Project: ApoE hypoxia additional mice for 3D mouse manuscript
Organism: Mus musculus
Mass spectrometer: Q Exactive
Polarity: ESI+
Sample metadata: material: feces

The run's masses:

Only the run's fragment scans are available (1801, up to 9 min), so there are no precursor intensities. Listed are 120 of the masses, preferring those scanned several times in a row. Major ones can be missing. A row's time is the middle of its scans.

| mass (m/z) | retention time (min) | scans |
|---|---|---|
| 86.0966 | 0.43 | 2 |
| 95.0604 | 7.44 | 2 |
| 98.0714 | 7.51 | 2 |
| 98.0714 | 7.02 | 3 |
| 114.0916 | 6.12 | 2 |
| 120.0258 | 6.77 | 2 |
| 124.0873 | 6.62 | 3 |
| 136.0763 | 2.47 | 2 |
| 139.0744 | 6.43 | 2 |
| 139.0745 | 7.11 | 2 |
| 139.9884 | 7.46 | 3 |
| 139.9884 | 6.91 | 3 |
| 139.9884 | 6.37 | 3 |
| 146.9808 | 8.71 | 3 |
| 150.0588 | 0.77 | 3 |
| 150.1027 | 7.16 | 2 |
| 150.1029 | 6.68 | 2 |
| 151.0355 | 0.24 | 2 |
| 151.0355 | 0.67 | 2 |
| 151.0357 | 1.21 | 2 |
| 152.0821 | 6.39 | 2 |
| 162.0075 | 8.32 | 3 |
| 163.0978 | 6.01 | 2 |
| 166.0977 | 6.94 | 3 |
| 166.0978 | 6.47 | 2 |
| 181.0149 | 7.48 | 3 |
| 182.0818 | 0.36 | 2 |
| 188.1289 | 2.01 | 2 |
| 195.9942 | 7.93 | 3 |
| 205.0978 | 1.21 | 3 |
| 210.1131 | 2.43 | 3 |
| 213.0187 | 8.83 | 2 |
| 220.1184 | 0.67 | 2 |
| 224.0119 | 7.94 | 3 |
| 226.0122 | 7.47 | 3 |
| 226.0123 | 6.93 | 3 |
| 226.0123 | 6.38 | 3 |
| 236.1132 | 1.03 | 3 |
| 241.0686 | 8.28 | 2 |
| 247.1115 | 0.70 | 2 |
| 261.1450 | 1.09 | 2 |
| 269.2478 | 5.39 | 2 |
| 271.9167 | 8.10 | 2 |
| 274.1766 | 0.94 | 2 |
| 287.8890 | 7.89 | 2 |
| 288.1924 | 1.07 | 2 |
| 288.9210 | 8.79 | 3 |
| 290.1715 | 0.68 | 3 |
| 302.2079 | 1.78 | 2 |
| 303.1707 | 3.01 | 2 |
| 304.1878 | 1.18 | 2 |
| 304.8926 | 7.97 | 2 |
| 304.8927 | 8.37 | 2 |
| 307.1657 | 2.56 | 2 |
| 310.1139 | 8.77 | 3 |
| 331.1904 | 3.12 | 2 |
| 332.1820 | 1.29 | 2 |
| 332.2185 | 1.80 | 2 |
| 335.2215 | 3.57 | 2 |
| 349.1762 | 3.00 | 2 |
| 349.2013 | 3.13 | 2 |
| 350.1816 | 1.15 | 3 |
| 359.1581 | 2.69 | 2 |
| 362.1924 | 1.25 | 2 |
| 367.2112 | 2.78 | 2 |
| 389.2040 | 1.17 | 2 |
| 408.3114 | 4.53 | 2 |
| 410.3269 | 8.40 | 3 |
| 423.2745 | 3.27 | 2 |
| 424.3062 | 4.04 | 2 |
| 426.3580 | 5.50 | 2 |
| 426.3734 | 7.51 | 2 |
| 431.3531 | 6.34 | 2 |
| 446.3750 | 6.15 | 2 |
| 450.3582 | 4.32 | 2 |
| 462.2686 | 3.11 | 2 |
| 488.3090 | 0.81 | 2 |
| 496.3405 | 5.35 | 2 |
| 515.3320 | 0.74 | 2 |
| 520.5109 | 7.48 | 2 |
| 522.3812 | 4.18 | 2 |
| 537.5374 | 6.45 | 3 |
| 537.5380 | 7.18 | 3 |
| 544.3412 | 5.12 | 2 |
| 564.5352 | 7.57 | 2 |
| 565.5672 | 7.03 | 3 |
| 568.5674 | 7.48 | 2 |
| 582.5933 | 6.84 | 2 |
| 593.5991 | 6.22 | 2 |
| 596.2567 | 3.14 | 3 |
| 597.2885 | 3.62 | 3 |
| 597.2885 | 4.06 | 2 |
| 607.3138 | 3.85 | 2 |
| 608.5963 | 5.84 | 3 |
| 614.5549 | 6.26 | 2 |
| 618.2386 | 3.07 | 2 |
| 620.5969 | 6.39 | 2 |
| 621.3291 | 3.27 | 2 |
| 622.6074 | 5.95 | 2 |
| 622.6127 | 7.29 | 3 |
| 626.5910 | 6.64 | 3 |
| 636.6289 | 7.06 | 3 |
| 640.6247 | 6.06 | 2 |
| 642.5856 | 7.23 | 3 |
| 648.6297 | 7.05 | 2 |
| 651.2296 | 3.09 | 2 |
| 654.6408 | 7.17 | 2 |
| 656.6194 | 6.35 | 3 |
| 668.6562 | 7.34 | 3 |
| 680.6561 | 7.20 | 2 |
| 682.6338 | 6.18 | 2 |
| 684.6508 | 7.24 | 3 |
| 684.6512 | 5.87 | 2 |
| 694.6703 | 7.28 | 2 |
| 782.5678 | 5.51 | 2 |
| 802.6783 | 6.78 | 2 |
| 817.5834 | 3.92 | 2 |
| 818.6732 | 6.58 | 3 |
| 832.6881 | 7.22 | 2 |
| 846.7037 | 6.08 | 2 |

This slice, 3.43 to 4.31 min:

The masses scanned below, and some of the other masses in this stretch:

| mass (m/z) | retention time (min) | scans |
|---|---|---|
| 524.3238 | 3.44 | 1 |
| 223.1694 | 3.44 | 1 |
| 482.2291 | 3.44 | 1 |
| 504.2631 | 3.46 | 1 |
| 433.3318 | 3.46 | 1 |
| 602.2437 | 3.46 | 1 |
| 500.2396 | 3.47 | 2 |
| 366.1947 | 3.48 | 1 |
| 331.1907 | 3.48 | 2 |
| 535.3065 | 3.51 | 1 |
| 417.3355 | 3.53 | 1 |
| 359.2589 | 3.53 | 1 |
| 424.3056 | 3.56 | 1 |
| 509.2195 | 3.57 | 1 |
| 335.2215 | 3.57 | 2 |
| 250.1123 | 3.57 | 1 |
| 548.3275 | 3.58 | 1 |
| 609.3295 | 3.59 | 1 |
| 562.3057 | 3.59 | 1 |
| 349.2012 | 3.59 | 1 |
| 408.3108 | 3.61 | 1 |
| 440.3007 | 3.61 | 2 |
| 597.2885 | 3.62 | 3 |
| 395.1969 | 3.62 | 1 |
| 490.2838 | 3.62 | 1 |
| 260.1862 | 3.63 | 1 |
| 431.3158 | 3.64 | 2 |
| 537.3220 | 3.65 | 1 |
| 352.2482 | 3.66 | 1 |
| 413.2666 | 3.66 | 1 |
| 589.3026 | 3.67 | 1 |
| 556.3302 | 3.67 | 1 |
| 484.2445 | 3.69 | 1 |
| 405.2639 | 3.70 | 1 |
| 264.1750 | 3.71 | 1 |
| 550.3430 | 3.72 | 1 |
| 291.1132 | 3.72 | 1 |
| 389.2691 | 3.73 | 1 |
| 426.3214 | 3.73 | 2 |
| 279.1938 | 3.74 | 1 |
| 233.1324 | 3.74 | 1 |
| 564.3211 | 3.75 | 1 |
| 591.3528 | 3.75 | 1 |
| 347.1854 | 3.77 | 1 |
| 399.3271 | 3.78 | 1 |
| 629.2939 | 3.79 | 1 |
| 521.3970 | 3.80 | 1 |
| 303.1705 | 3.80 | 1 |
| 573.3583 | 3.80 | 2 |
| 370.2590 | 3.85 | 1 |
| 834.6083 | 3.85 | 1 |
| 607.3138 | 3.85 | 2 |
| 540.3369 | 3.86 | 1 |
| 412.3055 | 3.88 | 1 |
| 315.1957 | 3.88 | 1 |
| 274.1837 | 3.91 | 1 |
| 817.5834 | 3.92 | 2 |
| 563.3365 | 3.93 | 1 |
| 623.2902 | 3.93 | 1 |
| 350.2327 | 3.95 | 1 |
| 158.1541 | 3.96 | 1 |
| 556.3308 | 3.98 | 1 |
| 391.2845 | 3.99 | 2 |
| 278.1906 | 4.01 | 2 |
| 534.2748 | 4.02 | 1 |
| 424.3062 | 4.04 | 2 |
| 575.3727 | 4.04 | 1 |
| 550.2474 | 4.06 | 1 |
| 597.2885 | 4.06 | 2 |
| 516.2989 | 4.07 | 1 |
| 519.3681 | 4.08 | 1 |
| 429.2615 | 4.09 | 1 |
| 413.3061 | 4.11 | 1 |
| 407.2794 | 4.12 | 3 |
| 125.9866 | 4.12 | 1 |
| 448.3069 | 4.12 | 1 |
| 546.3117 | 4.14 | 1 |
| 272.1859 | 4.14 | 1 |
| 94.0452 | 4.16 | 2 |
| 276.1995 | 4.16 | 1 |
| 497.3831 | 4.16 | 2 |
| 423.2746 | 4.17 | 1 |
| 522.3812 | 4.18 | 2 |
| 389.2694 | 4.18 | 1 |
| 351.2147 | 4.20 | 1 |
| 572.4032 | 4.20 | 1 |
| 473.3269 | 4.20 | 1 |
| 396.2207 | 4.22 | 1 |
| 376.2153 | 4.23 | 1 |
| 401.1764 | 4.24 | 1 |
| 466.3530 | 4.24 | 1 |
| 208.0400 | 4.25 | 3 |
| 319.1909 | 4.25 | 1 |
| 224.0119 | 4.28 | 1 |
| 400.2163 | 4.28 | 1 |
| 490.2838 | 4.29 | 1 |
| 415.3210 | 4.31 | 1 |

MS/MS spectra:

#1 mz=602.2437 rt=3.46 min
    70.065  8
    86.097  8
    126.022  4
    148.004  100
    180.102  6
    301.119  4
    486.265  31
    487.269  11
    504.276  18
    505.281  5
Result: C26H45NO9S2, [M+Na]+: CC(CCC(=O)NCCS(=O)(=O)O)C1CCC2C3CCC4CC(OS(=O)(=O)O)CCC4(C)C3CC(O)C12C or an isomer (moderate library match). Could also be CC(CCC(=O)NCCS(=O)(=O)O)C1CCC2C3C(O)CC4CC(OS(=O)(=O)O)CCC4(C)C3CCC12C.
Peak assignments: m/z 504.276 C26H43NNaO5S+ loss of H2O4S; m/z 148.004 C2H7NNaO3S+

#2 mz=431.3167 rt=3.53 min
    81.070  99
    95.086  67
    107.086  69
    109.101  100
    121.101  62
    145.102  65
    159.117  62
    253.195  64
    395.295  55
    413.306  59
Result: Ion formula C27H43O4+; adduct and structure open. Estimated probability 0.99.
Peak assignments: m/z 413.306 C27H41O3+ loss of H2O; m/z 395.295 C27H39O2+ loss of 2 H2O; m/z 253.195 C19H25+ loss of C8H18O4; m/z 159.117 C12H15+; m/z 145.102 C11H13+; m/z 121.101 C9H13+; m/z 109.101 C8H13+; m/z 107.086 C8H11+; m/z 95.086 C7H11+; m/z 81.070 C6H9+

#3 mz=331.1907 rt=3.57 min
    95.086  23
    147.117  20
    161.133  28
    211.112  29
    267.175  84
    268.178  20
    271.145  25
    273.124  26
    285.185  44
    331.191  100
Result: Ion formula C20H27O4+; adduct and structure open. Estimated probability 1.00.
Peak assignments: m/z 331.191 C20H27O4+ precursor; m/z 285.185 C19H25O2+ loss of CH2O2; m/z 267.175 C19H23O+ loss of CH2O2 + H2O; m/z 211.112 C15H15O+ loss of C5H12O3; m/z 161.133 C12H17+ loss of C8H10O4; m/z 147.117 C11H15+ loss of C9H12O4; m/z 95.086 C7H11+

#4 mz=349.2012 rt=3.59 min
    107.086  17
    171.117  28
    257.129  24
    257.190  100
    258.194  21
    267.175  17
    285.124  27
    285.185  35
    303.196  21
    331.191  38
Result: C20H29O5+; most likely C20H28O5 as [M+H]+. No structure assigned. Estimated probability 0.89.
Peak assignments: m/z 331.191 C20H27O4+ loss of H2O; m/z 303.196 C19H27O3+ loss of CH2O2; m/z 285.185 C19H25O2+ loss of CH2O2 + H2O; m/z 267.175 C19H23O+; m/z 257.190 C18H25O+ loss of C2H4O4; m/z 171.117 C13H15+ loss of C7H14O5; m/z 107.086 C8H11+
Chance of each structure for C20H28O5 [M+H]+: Gibberellin A53, C=C1CC23CC1(O)CCC2C1(C)CCCC(C)(C(=O)O)C1C3C(=O)O, p=0.19; C=C1CC23CC1CCC2C1(CO)CCCC(C)(C(=O)O)C1C3C(=O)O, p=0.09; C=C1CC23CCC1(O)CC2C1(C)CCCC(C)(C(=O)O)C1C3C(=O)O, p=0.04; Gibberellin A14, C=C1CC23CC1CCC2C1(C)CCC(O)C(C)(C(=O)O)C1C3C(=O)O, p=0.04; C=C1CC23CC1CCC2C1(C)CCCC(C)(C(=O)O)C1(O)C3C(=O)O, p=0.04; other, p=0.60

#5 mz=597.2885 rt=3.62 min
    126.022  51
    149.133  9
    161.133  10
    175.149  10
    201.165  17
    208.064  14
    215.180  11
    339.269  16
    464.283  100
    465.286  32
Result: Taurochenodeoxycholic acid 3-sulfate, CC(CCC(=O)NCCS(=O)(=O)O)C1CCC2C3C(O)CC4CC(OS(=O)(=O)O)CCC4(C)C3CCC12C or a close isomer (C26H45NO9S2, [M+NH4]+). Estimated probability 0.91. Class: Steroids and steroid derivatives.
Peak assignments: m/z 339.269 C24H35O+; m/z 215.180 C16H23+; m/z 208.064 C7H14NO4S+; m/z 201.165 C15H21+; m/z 175.149 C13H19+; m/z 161.133 C12H17+; m/z 149.133 C11H17+; m/z 126.022 C2H8NO3S+
Chance of each structure for C26H45NO9S2 [M+NH4]+: Taurochenodeoxycholic acid 3-sulfate, CC(CCC(=O)NCCS(=O)(=O)O)C1CCC2C3C(O)CC4CC(OS(=O)(=O)O)CCC4(C)C3CCC12C, p=0.38; Taurochenodeoxycholic acid 7-sulfate, CC(CCC(=O)NCCS(=O)(=O)O)C1CCC2C3C(OS(=O)(=O)O)CC4CC(O)CCC4(C)C3CCC12C, p=0.12; taurodeoxycholic acid 3-sulfate, CC(CCC(=O)NCCS(=O)(=O)O)C1CCC2C3CCC4CC(OS(=O)(=O)O)CCC4(C)C3CC(O)C12C, p=0.09; other, p=0.41

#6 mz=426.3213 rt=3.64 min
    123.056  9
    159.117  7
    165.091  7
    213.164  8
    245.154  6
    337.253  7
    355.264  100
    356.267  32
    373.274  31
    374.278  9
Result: [M+NH4]+, C24H40O5, C12CC(O)CCC1(C)C1CC(O)C3(C)C(C(C)CCC(=O)O)CCC3C1C(O)C2, cholic acid [level 2].
Peak assignments: m/z 373.274 C24H37O3+ loss of 2 H2O + NH3; m/z 355.264 C24H35O2+; m/z 337.253 C24H33O+; m/z 213.164 C16H21+; m/z 159.117 C12H15+

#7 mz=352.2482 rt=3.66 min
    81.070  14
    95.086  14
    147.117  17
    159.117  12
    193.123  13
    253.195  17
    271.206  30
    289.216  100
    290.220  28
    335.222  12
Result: C20H34NO4+; most likely C20H30O4 as [M+NH4]+. No structure assigned. Estimated probability 0.98.
Peak assignments: m/z 335.222 C20H31O4+ loss of NH3; m/z 289.216 C19H29O2+ loss of CH5NO2; m/z 271.206 C19H27O+; m/z 253.195 C19H25+; m/z 193.123 C12H17O2+ loss of C8H17NO2; m/z 159.117 C12H15+ loss of C8H19NO4; m/z 147.117 C11H15+; m/z 95.086 C7H11+; m/z 81.070 C6H9+

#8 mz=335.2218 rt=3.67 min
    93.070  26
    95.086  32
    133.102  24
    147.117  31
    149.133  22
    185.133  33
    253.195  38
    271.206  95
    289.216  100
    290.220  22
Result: C20H31O4+; most likely C20H30O4 as [M+H]+. No structure assigned. Estimated probability 0.95.
Peak assignments: m/z 289.216 C19H29O2+ loss of CH2O2; m/z 271.206 C19H27O+ loss of CH2O2 + H2O; m/z 253.195 C19H25+; m/z 185.133 C14H17+ loss of C6H14O4; m/z 149.133 C11H17+ loss of C9H14O4; m/z 147.117 C11H15+ loss of C9H16O4; m/z 133.102 C10H13+; m/z 95.086 C7H11+; m/z 93.070 C7H9+
Chance of each structure for C20H30O4 [M+H]+: Agathic acid, C=C1CCC2C(C)(C(=O)O)CCCC2(C)C1CCC(C)=CC(=O)O, p=0.15; C=CC1(C)CC(O)C2(CCC3C(C)(C(=O)O)CCCC3(C)C2=O)C1, p=0.11; CC1(C(=O)O)CCCC2(C)C3CCC4CC3(CCC12)CC4C(=O)O, p=0.07; other, p=0.67

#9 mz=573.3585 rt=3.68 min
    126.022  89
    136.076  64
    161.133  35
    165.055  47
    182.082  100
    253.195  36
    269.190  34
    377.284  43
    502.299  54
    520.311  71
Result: C29H53N2O7S+; most likely C29H49NO7S as [M+NH4]+. No structure assigned. Estimated probability 0.97. Class: Steroids and steroid derivatives.
Peak assignments: m/z 520.311 C29H46NO5S+ loss of 2 H2O + NH3; m/z 502.299 C29H44NO4S+; m/z 269.190 C19H25O+; m/z 253.195 C19H25+; m/z 182.082 C9H12NO3+; m/z 165.055 C9H9O3+; m/z 161.133 C12H17+; m/z 136.076 C8H10NO+; m/z 126.022 C2H8NO3S+

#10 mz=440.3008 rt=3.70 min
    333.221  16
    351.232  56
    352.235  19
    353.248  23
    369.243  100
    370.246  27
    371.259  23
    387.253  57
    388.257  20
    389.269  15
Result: C24H42NO6+; most likely C24H38O6 as [M+NH4]+. No structure assigned. Estimated probability 0.99. Class: Steroids and steroid derivatives.
Peak assignments: m/z 387.253 C24H35O4+ loss of 2 H2O + NH3; m/z 369.243 C24H33O3+; m/z 351.232 C24H31O2+
Chance of each structure for C24H38O6 [M+NH4]+: CC(CCC(=O)O)C1CCC2C3C(=O)C(O)C4CC(O)CCC4(C)C3CC(O)C12C, p=0.08; CC(CCC(=O)O)C1CCC2C3C(O)CC4CC(O)CCC4(C)C3C(O)C(=O)C12C, p=0.05; other, p=0.87

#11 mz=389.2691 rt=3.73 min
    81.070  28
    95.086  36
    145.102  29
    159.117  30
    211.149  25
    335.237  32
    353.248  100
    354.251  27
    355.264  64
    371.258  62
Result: Ion formula C24H37O4+; adduct and structure open. Estimated probability 1.00. Class: Steroids and steroid derivatives.
Peak assignments: m/z 371.258 C24H35O3+ loss of H2O; m/z 353.248 C24H33O2+ loss of 2 H2O; m/z 335.237 C24H31O+ loss of 3 H2O; m/z 211.149 C16H19+ loss of C8H18O4; m/z 159.117 C12H15+; m/z 145.102 C11H13+; m/z 95.086 C7H11+; m/z 81.070 C6H9+

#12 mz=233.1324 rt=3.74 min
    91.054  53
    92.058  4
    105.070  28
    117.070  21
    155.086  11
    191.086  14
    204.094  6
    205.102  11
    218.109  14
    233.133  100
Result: Ion formula C18H17+; adduct and structure open. Estimated probability 1.00.
Peak assignments: m/z 233.133 C18H17+ precursor; m/z 218.109 C17H14+•; m/z 205.102 C16H13+ loss of C2H4; m/z 204.094 C16H12+•; m/z 191.086 C15H11+ loss of C3H6; m/z 155.086 C12H11+ loss of C6H6; m/z 117.070 C9H9+ loss of C9H8; m/z 105.070 C8H9+ loss of C10H8; m/z 91.054 C7H7+ loss of C11H10

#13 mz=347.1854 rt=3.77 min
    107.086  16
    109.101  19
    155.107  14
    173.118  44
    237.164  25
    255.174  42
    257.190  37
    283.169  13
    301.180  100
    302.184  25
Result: C20H27O5+; most likely C20H26O5 as [M+H]+. No structure assigned. Estimated probability 0.94.
Peak assignments: m/z 301.180 C19H25O3+ loss of CH2O2; m/z 283.169 C19H23O2+ loss of CH2O2 + H2O; m/z 257.190 C18H25O+ loss of C2H2O4; m/z 255.174 C18H23O+ loss of C2H4O4; m/z 237.164 C18H21+ loss of C2H6O5; m/z 173.118 C9H17O3+ loss of C11H10O2; m/z 155.107 C9H15O2+ loss of C11H12O3; m/z 109.101 C8H13+; m/z 107.086 C8H11+

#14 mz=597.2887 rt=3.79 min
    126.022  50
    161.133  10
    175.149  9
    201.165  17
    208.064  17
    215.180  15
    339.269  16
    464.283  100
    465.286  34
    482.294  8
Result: Taurochenodeoxycholic acid 3-sulfate, CC(CCC(=O)NCCS(=O)(=O)O)C1CCC2C3C(O)CC4CC(OS(=O)(=O)O)CCC4(C)C3CCC12C or a close isomer (C26H45NO9S2, [M+NH4]+). Estimated probability 0.91. Class: Steroids and steroid derivatives.
Peak assignments: m/z 339.269 C24H35O+; m/z 215.180 C16H23+; m/z 208.064 C7H14NO4S+; m/z 201.165 C15H21+; m/z 175.149 C13H19+; m/z 161.133 C12H17+; m/z 126.022 C2H8NO3S+
Chance of each structure for C26H45NO9S2 [M+NH4]+: Taurochenodeoxycholic acid 3-sulfate, CC(CCC(=O)NCCS(=O)(=O)O)C1CCC2C3C(O)CC4CC(OS(=O)(=O)O)CCC4(C)C3CCC12C, p=0.38; Taurochenodeoxycholic acid 7-sulfate, CC(CCC(=O)NCCS(=O)(=O)O)C1CCC2C3C(OS(=O)(=O)O)CC4CC(O)CCC4(C)C3CCC12C, p=0.12; taurodeoxycholic acid 3-sulfate, CC(CCC(=O)NCCS(=O)(=O)O)C1CCC2C3CCC4CC(OS(=O)(=O)O)CCC4(C)C3CC(O)C12C, p=0.09; other, p=0.41

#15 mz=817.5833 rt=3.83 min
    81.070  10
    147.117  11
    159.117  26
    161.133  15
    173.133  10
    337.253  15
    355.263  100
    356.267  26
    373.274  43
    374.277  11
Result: Ion formula C48H81O10+; adduct and structure open. Estimated probability 1.00. Class: Steroids and steroid derivatives.
Peak assignments: m/z 373.274 C24H37O3+; m/z 355.263 C24H35O2+; m/z 337.253 C24H33O+; m/z 173.133 C13H17+; m/z 161.133 C12H17+; m/z 159.117 C12H15+; m/z 147.117 C11H15+; m/z 81.070 C6H9+

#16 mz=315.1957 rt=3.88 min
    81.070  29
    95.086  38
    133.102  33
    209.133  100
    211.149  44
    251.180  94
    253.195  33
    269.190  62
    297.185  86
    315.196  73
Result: Ion formula C20H27O3+; adduct and structure open. Estimated probability 1.00.
Peak assignments: m/z 315.196 C20H27O3+ precursor; m/z 297.185 C20H25O2+ loss of H2O; m/z 269.190 C19H25O+ loss of CH2O2; m/z 253.195 C19H25+ loss of CH2O3; m/z 251.180 C19H23+ loss of CH2O2 + H2O; m/z 211.149 C16H19+ loss of C4H8O3; m/z 209.133 C16H17+ loss of C4H10O3; m/z 133.102 C10H13+ loss of C10H14O3; m/z 95.086 C7H11+; m/z 81.070 C6H9+

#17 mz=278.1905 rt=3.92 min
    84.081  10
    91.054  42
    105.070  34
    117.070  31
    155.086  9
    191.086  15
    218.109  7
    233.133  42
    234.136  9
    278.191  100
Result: Neutral formula C20H23N ([M+H]+); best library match Amitriptyline, SMILES CN(C)CCC=C1c2ccccc2CCc2ccccc21.
Peak assignments: m/z 278.191 C20H24N+ precursor; m/z 233.133 C18H17+ loss of C2H7N; m/z 218.109 C17H14+•; m/z 191.086 C15H11+ loss of C5H13N; m/z 155.086 C12H11+ loss of C8H13N; m/z 117.070 C9H9+ loss of C11H15N; m/z 105.070 C8H9+ loss of C12H15N; m/z 91.054 C7H7+ benzyl/tropylium; m/z 84.081 C5H10N+ loss of C15H14

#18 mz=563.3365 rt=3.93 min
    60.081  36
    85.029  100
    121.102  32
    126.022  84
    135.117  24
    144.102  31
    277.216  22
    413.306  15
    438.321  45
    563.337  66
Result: C27H51N2O8S+; most likely C27H50N2O8S as [M+H]+. No structure assigned. Estimated probability 0.95.
Peak assignments: m/z 563.337 C27H51N2O8S+ precursor; m/z 438.321 C25H44NO5+ loss of C2H7NO3S; m/z 277.216 C18H29O2+; m/z 144.102 C7H14NO2+; m/z 135.117 C10H15+; m/z 126.022 C2H8NO3S+; m/z 121.102 C9H13+; m/z 85.029 C4H5O2+; m/z 60.081 C3H10N+
Chance of each structure for C27H50N2O8S [M+H]+: C[N+](C)(C)CC(CC(=O)[O-])OC(=O)CCCCCCCC=CCCCCCCCC(=O)NCCS(=O)(=O)O (in silico), p=0.19; other, p=0.81

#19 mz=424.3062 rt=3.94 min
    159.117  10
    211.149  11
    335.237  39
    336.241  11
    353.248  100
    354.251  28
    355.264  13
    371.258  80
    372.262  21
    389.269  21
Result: [M+NH4]+ of C24H38O5; probably 3-Dehydrocholic acid, CC(CCC(=O)O)C1CCC2C3C(O)CC4CC(=O)CCC4(C)C3CC(O)C12C or a near isomer. Estimated probability 0.85.
Peak assignments: m/z 389.269 C24H37O4+ loss of H2O + NH3; m/z 371.258 C24H35O3+ loss of 2 H2O + NH3; m/z 353.248 C24H33O2+; m/z 335.237 C24H31O+; m/z 211.149 C16H19+; m/z 159.117 C12H15+
Chance of each structure for C24H38O5 [M+NH4]+: 3-Dehydrocholic acid, CC(CCC(=O)O)C1CCC2C3C(O)CC4CC(=O)CCC4(C)C3CC(O)C12C, p=0.38; other, p=0.62

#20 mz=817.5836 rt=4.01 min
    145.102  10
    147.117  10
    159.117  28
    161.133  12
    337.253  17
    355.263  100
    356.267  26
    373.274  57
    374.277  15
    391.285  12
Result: Ion formula C48H81O10+; adduct and structure open. Estimated probability 1.00. Class: Steroids and steroid derivatives.
Peak assignments: m/z 391.285 C24H39O4+; m/z 373.274 C24H37O3+; m/z 355.263 C24H35O2+; m/z 337.253 C24H33O+; m/z 161.133 C12H17+; m/z 159.117 C12H15+; m/z 147.117 C11H15+; m/z 145.102 C11H13+

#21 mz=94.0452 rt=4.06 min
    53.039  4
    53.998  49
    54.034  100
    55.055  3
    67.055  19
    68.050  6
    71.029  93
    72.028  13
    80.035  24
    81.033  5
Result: No confident formula. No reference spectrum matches.

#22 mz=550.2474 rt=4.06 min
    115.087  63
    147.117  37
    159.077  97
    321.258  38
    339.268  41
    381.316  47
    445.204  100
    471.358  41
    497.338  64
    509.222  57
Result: Small ions: 159.077 C6H11N2O3+, 147.117 C11H15+, 115.087 C5H11N2O+. No confident formula. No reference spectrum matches.

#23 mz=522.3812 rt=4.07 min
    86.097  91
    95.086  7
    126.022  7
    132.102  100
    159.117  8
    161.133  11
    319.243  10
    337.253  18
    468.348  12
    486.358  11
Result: C30H52NO6+; most likely C30H51NO6 as [M+H]+. No structure assigned. Estimated probability 0.96. Class: Steroids and steroid derivatives.
Peak assignments: m/z 486.358 C30H48NO4+ loss of 2 H2O; m/z 468.348 C30H46NO3+ loss of 3 H2O; m/z 161.133 C12H17+; m/z 159.117 C12H15+; m/z 132.102 C6H14NO2+; m/z 95.086 C7H11+; m/z 86.097 C5H12N+
Chance of each structure for C30H51NO6 [M+H]+: CC(C)CC(NC(=O)CCC(C)C1CCC2C3C(O)C(O)C4CC(O)CCC4(C)C3CCC12C)C(=O)O (in silico), p=0.20; Ile/Leu-gMCA, CCC(C)C(NC(=O)CCC(C)C1CCC2C3C(O)C(O)C4CC(O)CCC4(C)C3CCC12C)C(=O)O (in silico), p=0.03; other, p=0.77

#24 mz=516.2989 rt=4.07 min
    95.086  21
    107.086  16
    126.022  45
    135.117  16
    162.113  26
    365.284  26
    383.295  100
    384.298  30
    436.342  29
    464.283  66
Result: Mass differences fit SO3 to 436.342. Small ions: 135.117 C10H15+, 107.086 C8H11+, 95.086 C7H11+. No confident formula. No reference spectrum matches.

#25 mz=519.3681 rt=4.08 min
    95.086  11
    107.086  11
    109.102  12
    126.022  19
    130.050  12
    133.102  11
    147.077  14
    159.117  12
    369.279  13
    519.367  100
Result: Small ions: 159.117 C12H15+, 147.077 C5H11N2O3+, 133.102 C10H13+, 130.050 C5H8NO3+, 109.102 C8H13+, 107.086 C8H11+, 95.086 C7H11+. No confident formula. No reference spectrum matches.

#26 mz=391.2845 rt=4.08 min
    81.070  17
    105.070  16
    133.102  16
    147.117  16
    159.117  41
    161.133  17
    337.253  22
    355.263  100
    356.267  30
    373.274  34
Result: Ion formula C24H39O4+; adduct and structure open. Estimated probability 1.00. Class: Steroids and steroid derivatives.
Peak assignments: m/z 373.274 C24H37O3+ loss of H2O; m/z 355.263 C24H35O2+ loss of 2 H2O; m/z 337.253 C24H33O+ loss of 3 H2O; m/z 161.133 C12H17+; m/z 159.117 C12H15+; m/z 147.117 C11H15+; m/z 133.102 C10H13+; m/z 105.070 C8H9+; m/z 81.070 C6H9+

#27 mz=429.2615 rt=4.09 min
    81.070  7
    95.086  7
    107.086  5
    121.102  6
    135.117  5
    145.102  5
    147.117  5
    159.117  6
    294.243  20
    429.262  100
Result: Elutes with scan 19, and the two masses fit one molecule, C24H38O5, as [M+NH4]+ there and [M+Na]+ here. That would make the ion C24H38NaO5+.
Peak assignments: m/z 429.262 C24H38NaO5+ precursor; m/z 159.117 C12H15+; m/z 147.117 C11H15+; m/z 145.102 C11H13+; m/z 135.117 C10H15+; m/z 121.102 C9H13+; m/z 107.086 C8H11+; m/z 95.086 C7H11+; m/z 81.070 C6H9+
Chance of each structure for C24H38O5 [M+Na]+: 3-Dehydrocholic acid, CC(CCC(=O)O)C1CCC2C3C(O)CC4CC(=O)CCC4(C)C3CC(O)C12C, p=0.40; CC(CCC(=O)O)C1CC(=O)C2C3CCC4CC(O)CCC4(C)C3CC(O)C12C, p=0.05; 3alpha,6beta,7beta-Trihydroxy-5beta-chol-22-en-24-oic Acid, CC(C=CC(=O)O)C1CCC2C3C(O)C(O)C4CC(O)CCC4(C)C3CCC12C, p=0.04; other, p=0.51

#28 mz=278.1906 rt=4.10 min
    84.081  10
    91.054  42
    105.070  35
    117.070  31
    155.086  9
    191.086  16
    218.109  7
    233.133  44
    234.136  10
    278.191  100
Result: Putatively Amitriptyline (C20H23N, [M+H]+): CN(C)CCC=C1c2ccccc2CCc2ccccc21. Belongs to Dibenzocycloheptenes.
Peak assignments: m/z 278.191 C20H24N+ precursor; m/z 233.133 C18H17+ loss of C2H7N; m/z 218.109 C17H14+•; m/z 191.086 C15H11+ loss of C5H13N; m/z 155.086 C12H11+ loss of C8H13N; m/z 117.070 C9H9+ loss of C11H15N; m/z 105.070 C8H9+ loss of C12H15N; m/z 91.054 C7H7+ benzyl/tropylium; m/z 84.081 C5H10N+ loss of C15H14

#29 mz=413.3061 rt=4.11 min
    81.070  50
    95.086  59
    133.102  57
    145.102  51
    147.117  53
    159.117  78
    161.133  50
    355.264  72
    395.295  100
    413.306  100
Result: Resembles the [M+H-H2O]+ spectrum of 9-acetyl-17-hydroxy-10,14-dimethyl-20-oxahexacyclo[11.9.0.0<2,10>.0<4,9>.0<14, 19>.0<19,21>]docosane (CC(=O)C12CCCCC1CC1C3CC4OC45CC(O)CCC5(C)C3CCC12C, m/z 369.2788); the precursor differs by +C2H4O. Ion formula C27H41O3+. Treat the relationship as a lead only.
Peak assignments: m/z 413.306 C27H41O3+ precursor; m/z 395.295 C27H39O2+ loss of H2O; m/z 161.133 C12H17+; m/z 159.117 C12H15+; m/z 147.117 C11H15+; m/z 145.102 C11H13+; m/z 133.102 C10H13+; m/z 95.086 C7H11+; m/z 81.070 C6H9+

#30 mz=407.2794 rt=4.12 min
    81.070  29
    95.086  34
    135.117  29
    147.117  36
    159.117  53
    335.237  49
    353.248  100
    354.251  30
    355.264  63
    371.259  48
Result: Appears at about the same time as scan 19, and together they fit one molecule, C24H38O5, as [M+NH4]+ there and [M+H]+ here. From this scan alone: C24H38O5, [M+H]+: CC(CCC(=O)O)C1CCC2C3C(=O)C(O)C4CC(O)CCC4(C)C3CCC12C or an isomer (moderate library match).
Peak assignments: m/z 371.259 C24H35O3+ loss of 2 H2O; m/z 353.248 C24H33O2+ loss of 3 H2O; m/z 335.237 C24H31O+; m/z 159.117 C12H15+; m/z 147.117 C11H15+; m/z 135.117 C10H15+; m/z 95.086 C7H11+; m/z 81.070 C6H9+

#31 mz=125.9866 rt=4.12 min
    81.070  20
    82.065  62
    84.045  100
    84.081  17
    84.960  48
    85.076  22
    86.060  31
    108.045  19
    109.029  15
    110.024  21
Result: No confident formula. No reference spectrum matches.

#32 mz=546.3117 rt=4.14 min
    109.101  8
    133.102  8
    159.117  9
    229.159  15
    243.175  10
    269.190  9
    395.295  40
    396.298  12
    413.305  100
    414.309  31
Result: Tentative composition C27H48NO8S+.

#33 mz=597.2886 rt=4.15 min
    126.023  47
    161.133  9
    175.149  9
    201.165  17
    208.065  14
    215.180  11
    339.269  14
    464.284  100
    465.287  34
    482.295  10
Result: Taurochenodeoxycholic acid 3-sulfate, CC(CCC(=O)NCCS(=O)(=O)O)C1CCC2C3C(O)CC4CC(OS(=O)(=O)O)CCC4(C)C3CCC12C or a close isomer (C26H45NO9S2, [M+NH4]+). Estimated probability 0.91. Class: Steroids and steroid derivatives.
Peak assignments: m/z 339.269 C24H35O+; m/z 215.180 C16H23+; m/z 208.065 C7H14NO4S+; m/z 201.165 C15H21+; m/z 175.149 C13H19+; m/z 161.133 C12H17+; m/z 126.023 C2H8NO3S+
Chance of each structure for C26H45NO9S2 [M+NH4]+: Taurochenodeoxycholic acid 3-sulfate, CC(CCC(=O)NCCS(=O)(=O)O)C1CCC2C3C(O)CC4CC(OS(=O)(=O)O)CCC4(C)C3CCC12C, p=0.38; Taurochenodeoxycholic acid 7-sulfate, CC(CCC(=O)NCCS(=O)(=O)O)C1CCC2C3C(OS(=O)(=O)O)CC4CC(O)CCC4(C)C3CCC12C, p=0.12; taurodeoxycholic acid 3-sulfate, CC(CCC(=O)NCCS(=O)(=O)O)C1CCC2C3CCC4CC(OS(=O)(=O)O)CCC4(C)C3CC(O)C12C, p=0.09; other, p=0.41

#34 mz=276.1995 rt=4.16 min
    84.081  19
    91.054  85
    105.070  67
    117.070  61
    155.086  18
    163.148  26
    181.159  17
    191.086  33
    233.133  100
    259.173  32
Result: Mass differences fit NH3 to 259.173. Small ions: 84.081 C5H10N+. No confident formula. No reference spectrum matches.

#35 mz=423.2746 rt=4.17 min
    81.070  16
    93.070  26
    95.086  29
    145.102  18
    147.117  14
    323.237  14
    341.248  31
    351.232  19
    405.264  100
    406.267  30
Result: C24H39O6+; most likely C24H38O6 as [M+H]+. No structure assigned. Estimated probability 0.95.
Peak assignments: m/z 405.264 C24H37O5+ loss of H2O; m/z 351.232 C24H31O2+; m/z 341.248 C23H33O2+; m/z 323.237 C23H31O+; m/z 147.117 C11H15+; m/z 145.102 C11H13+; m/z 95.086 C7H11+; m/z 93.070 C7H9+; m/z 81.070 C6H9+

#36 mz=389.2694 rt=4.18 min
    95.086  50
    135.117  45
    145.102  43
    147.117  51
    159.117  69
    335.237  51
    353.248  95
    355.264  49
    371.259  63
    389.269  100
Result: Ion formula C24H37O4+; adduct and structure open. Estimated probability 1.00. Class: Steroids and steroid derivatives.
Peak assignments: m/z 389.269 C24H37O4+ precursor; m/z 371.259 C24H35O3+ loss of H2O; m/z 353.248 C24H33O2+ loss of 2 H2O; m/z 335.237 C24H31O+ loss of 3 H2O; m/z 159.117 C12H15+; m/z 147.117 C11H15+; m/z 145.102 C11H13+; m/z 135.117 C10H15+; m/z 95.086 C7H11+

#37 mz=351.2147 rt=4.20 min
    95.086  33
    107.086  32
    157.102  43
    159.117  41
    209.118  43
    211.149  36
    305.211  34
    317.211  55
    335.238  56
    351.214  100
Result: Tentative composition C18H32NaO5+. This ion alone may not settle the call. Estimated probability 0.61.
Peak assignments: m/z 351.214 C18H32NaO5+ precursor; m/z 211.149 C16H19+; m/z 209.118 C12H17O3+; m/z 159.117 C12H15+; m/z 157.102 C12H13+; m/z 107.086 C8H11+; m/z 95.086 C7H11+

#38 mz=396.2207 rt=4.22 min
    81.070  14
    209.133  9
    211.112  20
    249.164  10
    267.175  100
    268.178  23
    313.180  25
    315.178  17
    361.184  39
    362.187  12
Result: C21H34NO4S+; most likely C21H30O4S as [M+NH4]+. No structure assigned. Estimated probability 0.89.
Peak assignments: m/z 361.184 C21H29O3S+ loss of H2O + NH3; m/z 315.178 C20H27OS+; m/z 313.180 C20H25O3+; m/z 267.175 C19H23O+; m/z 249.164 C19H21+; m/z 211.112 C15H15O+; m/z 209.133 C16H17+; m/z 81.070 C6H9+

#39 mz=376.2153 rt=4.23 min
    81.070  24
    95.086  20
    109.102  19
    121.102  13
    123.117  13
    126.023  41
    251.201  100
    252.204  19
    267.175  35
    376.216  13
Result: Tentatively the lipid FA 16:2;O amide of taurine (C18H33NO5S, [M+H]+). Estimated probability 0.63.
Peak assignments: m/z 376.216 C18H34NO5S+ precursor; m/z 251.201 C16H27O2+ loss of C2H7NO3S; m/z 126.023 C2H8NO3S+; m/z 123.117 C9H15+; m/z 121.102 C9H13+; m/z 109.102 C8H13+; m/z 95.086 C7H11+; m/z 81.070 C6H9+

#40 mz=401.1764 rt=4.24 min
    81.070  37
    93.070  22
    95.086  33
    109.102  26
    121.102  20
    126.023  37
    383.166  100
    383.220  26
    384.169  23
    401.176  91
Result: Comes out with scan 38, and the two masses fit one molecule, C21H30O4S, as [M+NH4]+ there and [M+Na]+ here. That would make the ion C21H30NaO4S+.
Peak assignments: m/z 401.176 C21H30NaO4S+ precursor; m/z 383.166 C21H28NaO3S+ loss of H2O; m/z 121.102 C9H13+; m/z 109.102 C8H13+; m/z 95.086 C7H11+; m/z 93.070 C7H9+; m/z 81.070 C6H9+

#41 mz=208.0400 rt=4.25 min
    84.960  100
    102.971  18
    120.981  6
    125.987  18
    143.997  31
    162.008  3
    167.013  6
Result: Probably not a sample metabolite as such: calcium adduct ion, CaC7H10N3O2+. Estimated probability 0.80.

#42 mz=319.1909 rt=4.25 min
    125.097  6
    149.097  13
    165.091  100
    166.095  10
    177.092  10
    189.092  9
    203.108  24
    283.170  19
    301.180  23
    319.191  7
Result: Ion formula C19H27O4+; adduct and structure open. Estimated probability 1.00.
Peak assignments: m/z 319.191 C19H27O4+ precursor; m/z 301.180 C19H25O3+ loss of H2O; m/z 283.170 C19H23O2+ loss of 2 H2O; m/z 203.108 C13H15O2+ loss of C6H12O2; m/z 189.092 C12H13O2+ loss of C7H14O2; m/z 177.092 C11H13O2+ loss of C8H14O2; m/z 165.091 C10H13O2+ loss of C9H14O2; m/z 149.097 C10H13O+ loss of C9H14O3; m/z 125.097 C8H13O+ loss of C11H14O3

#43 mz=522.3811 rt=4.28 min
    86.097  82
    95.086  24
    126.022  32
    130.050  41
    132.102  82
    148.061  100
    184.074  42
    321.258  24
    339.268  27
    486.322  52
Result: Small ions: 132.102 C6H14NO2+, 130.050 C5H8NO3+, 95.086 C7H11+, 86.097 C5H12N+. No confident formula. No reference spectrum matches.

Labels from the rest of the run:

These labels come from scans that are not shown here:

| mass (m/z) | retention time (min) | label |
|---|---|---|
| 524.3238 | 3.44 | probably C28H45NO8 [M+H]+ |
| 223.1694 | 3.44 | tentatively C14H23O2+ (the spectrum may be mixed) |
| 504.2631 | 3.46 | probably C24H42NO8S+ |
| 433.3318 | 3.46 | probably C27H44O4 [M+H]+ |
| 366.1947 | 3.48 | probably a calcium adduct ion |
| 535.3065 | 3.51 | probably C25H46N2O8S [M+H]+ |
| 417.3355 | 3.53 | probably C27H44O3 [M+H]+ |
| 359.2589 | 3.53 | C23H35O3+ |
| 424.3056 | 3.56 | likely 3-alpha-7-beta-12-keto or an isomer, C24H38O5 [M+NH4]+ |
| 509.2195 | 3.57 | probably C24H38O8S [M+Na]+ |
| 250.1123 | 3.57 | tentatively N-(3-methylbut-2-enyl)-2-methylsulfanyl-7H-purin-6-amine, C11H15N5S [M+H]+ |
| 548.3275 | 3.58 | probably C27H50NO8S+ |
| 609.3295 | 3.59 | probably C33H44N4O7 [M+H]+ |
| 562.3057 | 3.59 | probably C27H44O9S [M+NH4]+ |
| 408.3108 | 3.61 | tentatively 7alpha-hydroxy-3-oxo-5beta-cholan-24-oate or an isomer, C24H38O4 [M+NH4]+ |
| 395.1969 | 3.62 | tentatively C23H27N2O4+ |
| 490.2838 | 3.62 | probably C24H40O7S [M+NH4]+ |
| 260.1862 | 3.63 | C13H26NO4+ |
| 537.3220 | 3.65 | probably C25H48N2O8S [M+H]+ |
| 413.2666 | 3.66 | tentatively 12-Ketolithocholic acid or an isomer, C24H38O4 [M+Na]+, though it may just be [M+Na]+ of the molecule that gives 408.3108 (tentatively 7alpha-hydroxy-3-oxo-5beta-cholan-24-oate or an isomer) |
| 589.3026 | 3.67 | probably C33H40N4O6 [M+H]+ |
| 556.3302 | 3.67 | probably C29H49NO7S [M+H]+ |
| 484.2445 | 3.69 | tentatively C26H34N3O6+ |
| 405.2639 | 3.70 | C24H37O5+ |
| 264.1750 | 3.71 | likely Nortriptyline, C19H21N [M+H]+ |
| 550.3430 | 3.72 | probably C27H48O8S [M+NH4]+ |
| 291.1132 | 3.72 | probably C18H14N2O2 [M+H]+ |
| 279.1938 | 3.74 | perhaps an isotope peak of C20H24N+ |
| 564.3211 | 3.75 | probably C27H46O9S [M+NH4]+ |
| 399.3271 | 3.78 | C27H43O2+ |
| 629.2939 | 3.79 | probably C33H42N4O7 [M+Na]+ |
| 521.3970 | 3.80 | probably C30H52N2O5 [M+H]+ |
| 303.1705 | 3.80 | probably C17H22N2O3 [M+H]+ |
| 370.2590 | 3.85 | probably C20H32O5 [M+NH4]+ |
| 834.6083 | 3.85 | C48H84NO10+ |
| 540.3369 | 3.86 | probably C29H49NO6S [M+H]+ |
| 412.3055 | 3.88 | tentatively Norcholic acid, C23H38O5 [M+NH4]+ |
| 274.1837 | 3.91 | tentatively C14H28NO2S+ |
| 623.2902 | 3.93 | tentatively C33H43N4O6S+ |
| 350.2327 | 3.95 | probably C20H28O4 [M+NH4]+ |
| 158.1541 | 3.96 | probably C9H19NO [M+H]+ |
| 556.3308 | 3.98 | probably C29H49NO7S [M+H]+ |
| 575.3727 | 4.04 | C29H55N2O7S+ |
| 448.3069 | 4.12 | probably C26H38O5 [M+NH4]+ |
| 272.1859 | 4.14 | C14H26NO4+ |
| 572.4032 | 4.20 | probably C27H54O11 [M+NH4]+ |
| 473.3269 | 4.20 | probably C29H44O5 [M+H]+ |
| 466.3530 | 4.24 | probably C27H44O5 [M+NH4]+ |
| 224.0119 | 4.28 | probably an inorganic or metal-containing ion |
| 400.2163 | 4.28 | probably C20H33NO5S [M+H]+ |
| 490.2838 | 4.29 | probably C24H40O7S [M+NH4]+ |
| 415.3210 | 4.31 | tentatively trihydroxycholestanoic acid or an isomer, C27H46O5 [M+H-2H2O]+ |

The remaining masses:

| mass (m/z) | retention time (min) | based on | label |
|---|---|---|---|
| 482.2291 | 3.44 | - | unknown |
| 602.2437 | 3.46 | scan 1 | tentatively CC(CCC(=O)NCCS(=O)(=O)O)C1CCC2C3CCC4CC(OS(=O)(=O)O)CCC4(C)C3CC(O)C12C or an isomer, C26H45NO9S2 [M+Na]+ |
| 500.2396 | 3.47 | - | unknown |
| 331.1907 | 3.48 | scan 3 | C20H27O4+ |
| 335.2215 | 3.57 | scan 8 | probably C20H30O4 [M+H]+ |
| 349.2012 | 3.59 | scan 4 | probably C20H28O5 [M+H]+ |
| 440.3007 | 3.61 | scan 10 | probably C24H38O6 [M+NH4]+ |
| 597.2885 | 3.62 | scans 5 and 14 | Taurochenodeoxycholic acid 3-sulfate or an isomer, C26H45NO9S2 [M+NH4]+ |
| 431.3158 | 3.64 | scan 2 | C27H43O4+ |
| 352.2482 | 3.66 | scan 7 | probably C20H30O4 [M+NH4]+ |
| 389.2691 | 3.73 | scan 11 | C24H37O4+ |
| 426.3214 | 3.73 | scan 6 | putatively cholic acid, C24H40O5 [M+NH4]+ |
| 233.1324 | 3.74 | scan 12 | C18H17+ |
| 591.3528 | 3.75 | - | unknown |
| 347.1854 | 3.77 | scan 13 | probably C20H26O5 [M+H]+ |
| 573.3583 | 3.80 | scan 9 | probably C29H49NO7S [M+NH4]+ |
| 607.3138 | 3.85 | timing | probably [M+H]+ of the molecule that gives 629.2939 (C33H42N4O7) |
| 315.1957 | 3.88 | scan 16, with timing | probably [M+H-H2O]+ of the molecule that gives 350.2327 (C20H28O4) |
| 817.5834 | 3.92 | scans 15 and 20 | C48H81O10+ |
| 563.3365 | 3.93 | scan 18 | probably C27H50N2O8S [M+H]+ |
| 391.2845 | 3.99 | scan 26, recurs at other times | C24H39O4+ (perhaps background, or a peak's tail) |
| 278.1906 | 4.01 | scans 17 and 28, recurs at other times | putatively Amitriptyline, C20H23N [M+H]+ (perhaps background, or a peak's tail) |
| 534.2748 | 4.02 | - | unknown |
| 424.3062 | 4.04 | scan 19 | likely 3-Dehydrocholic acid or an isomer, C24H38O5 [M+NH4]+ |
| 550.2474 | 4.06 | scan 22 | unknown |
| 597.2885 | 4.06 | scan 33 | Taurochenodeoxycholic acid 3-sulfate or an isomer, C26H45NO9S2 [M+NH4]+ |
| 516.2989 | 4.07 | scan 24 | unknown |
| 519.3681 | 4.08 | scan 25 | unknown |
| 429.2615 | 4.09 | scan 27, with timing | probably [M+Na]+ of the molecule that gives 424.3062 (likely 3-Dehydrocholic acid or an isomer) |
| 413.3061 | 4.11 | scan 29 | C27H41O3+ |
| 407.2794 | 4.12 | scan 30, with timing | tentatively CC(CCC(=O)O)C1CCC2C3C(=O)C(O)C4CC(O)CCC4(C)C3CCC12C or an isomer, C24H38O5 [M+H]+, though it may just be [M+H]+ of the molecule that gives 424.3062 (likely 3-Dehydrocholic acid or an isomer) |
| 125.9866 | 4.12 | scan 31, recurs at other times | unknown (perhaps background, or a peak's tail) |
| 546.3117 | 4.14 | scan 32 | tentatively C27H48NO8S+ |
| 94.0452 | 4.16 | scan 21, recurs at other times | unknown (perhaps background, or a peak's tail) |
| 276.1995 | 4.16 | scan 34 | unknown |
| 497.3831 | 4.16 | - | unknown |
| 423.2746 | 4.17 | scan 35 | probably C24H38O6 [M+H]+ |
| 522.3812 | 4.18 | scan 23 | probably C30H51NO6 [M+H]+ |
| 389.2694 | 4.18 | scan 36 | C24H37O4+ |
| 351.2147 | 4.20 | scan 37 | tentatively C18H32NaO5+ |
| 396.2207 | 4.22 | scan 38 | probably C21H30O4S [M+NH4]+ |
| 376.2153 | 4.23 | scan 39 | tentatively FA 16:2;O amide of taurine, C18H33NO5S [M+H]+ |
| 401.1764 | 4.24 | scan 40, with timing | probably [M+Na]+ of the molecule that gives 396.2207 (C21H30O4S) |
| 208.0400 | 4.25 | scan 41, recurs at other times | probably a calcium adduct ion (perhaps background, or a peak's tail) |
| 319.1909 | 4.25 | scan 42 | C19H27O4+ |

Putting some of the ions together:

- At 3.79 min, 2 masses probably come from one molecule, C33H42N4O7: 629.2939 [M+Na]+ and 607.3138 [M+H]+.
- At 3.95 min, 2 masses probably come from one molecule, C20H28O4: 350.2327 [M+NH4]+ and 315.1957 [M+H-H2O]+.
- At 4.04 min, 2 masses probably come from one molecule, likely 3-Dehydrocholic acid or an isomer (C24H38O5): 424.3062 [M+NH4]+ and 429.2615 [M+Na]+.
- At 4.22 min, 2 masses probably come from one molecule, C21H30O4S: 396.2207 [M+NH4]+ and 401.1764 [M+Na]+.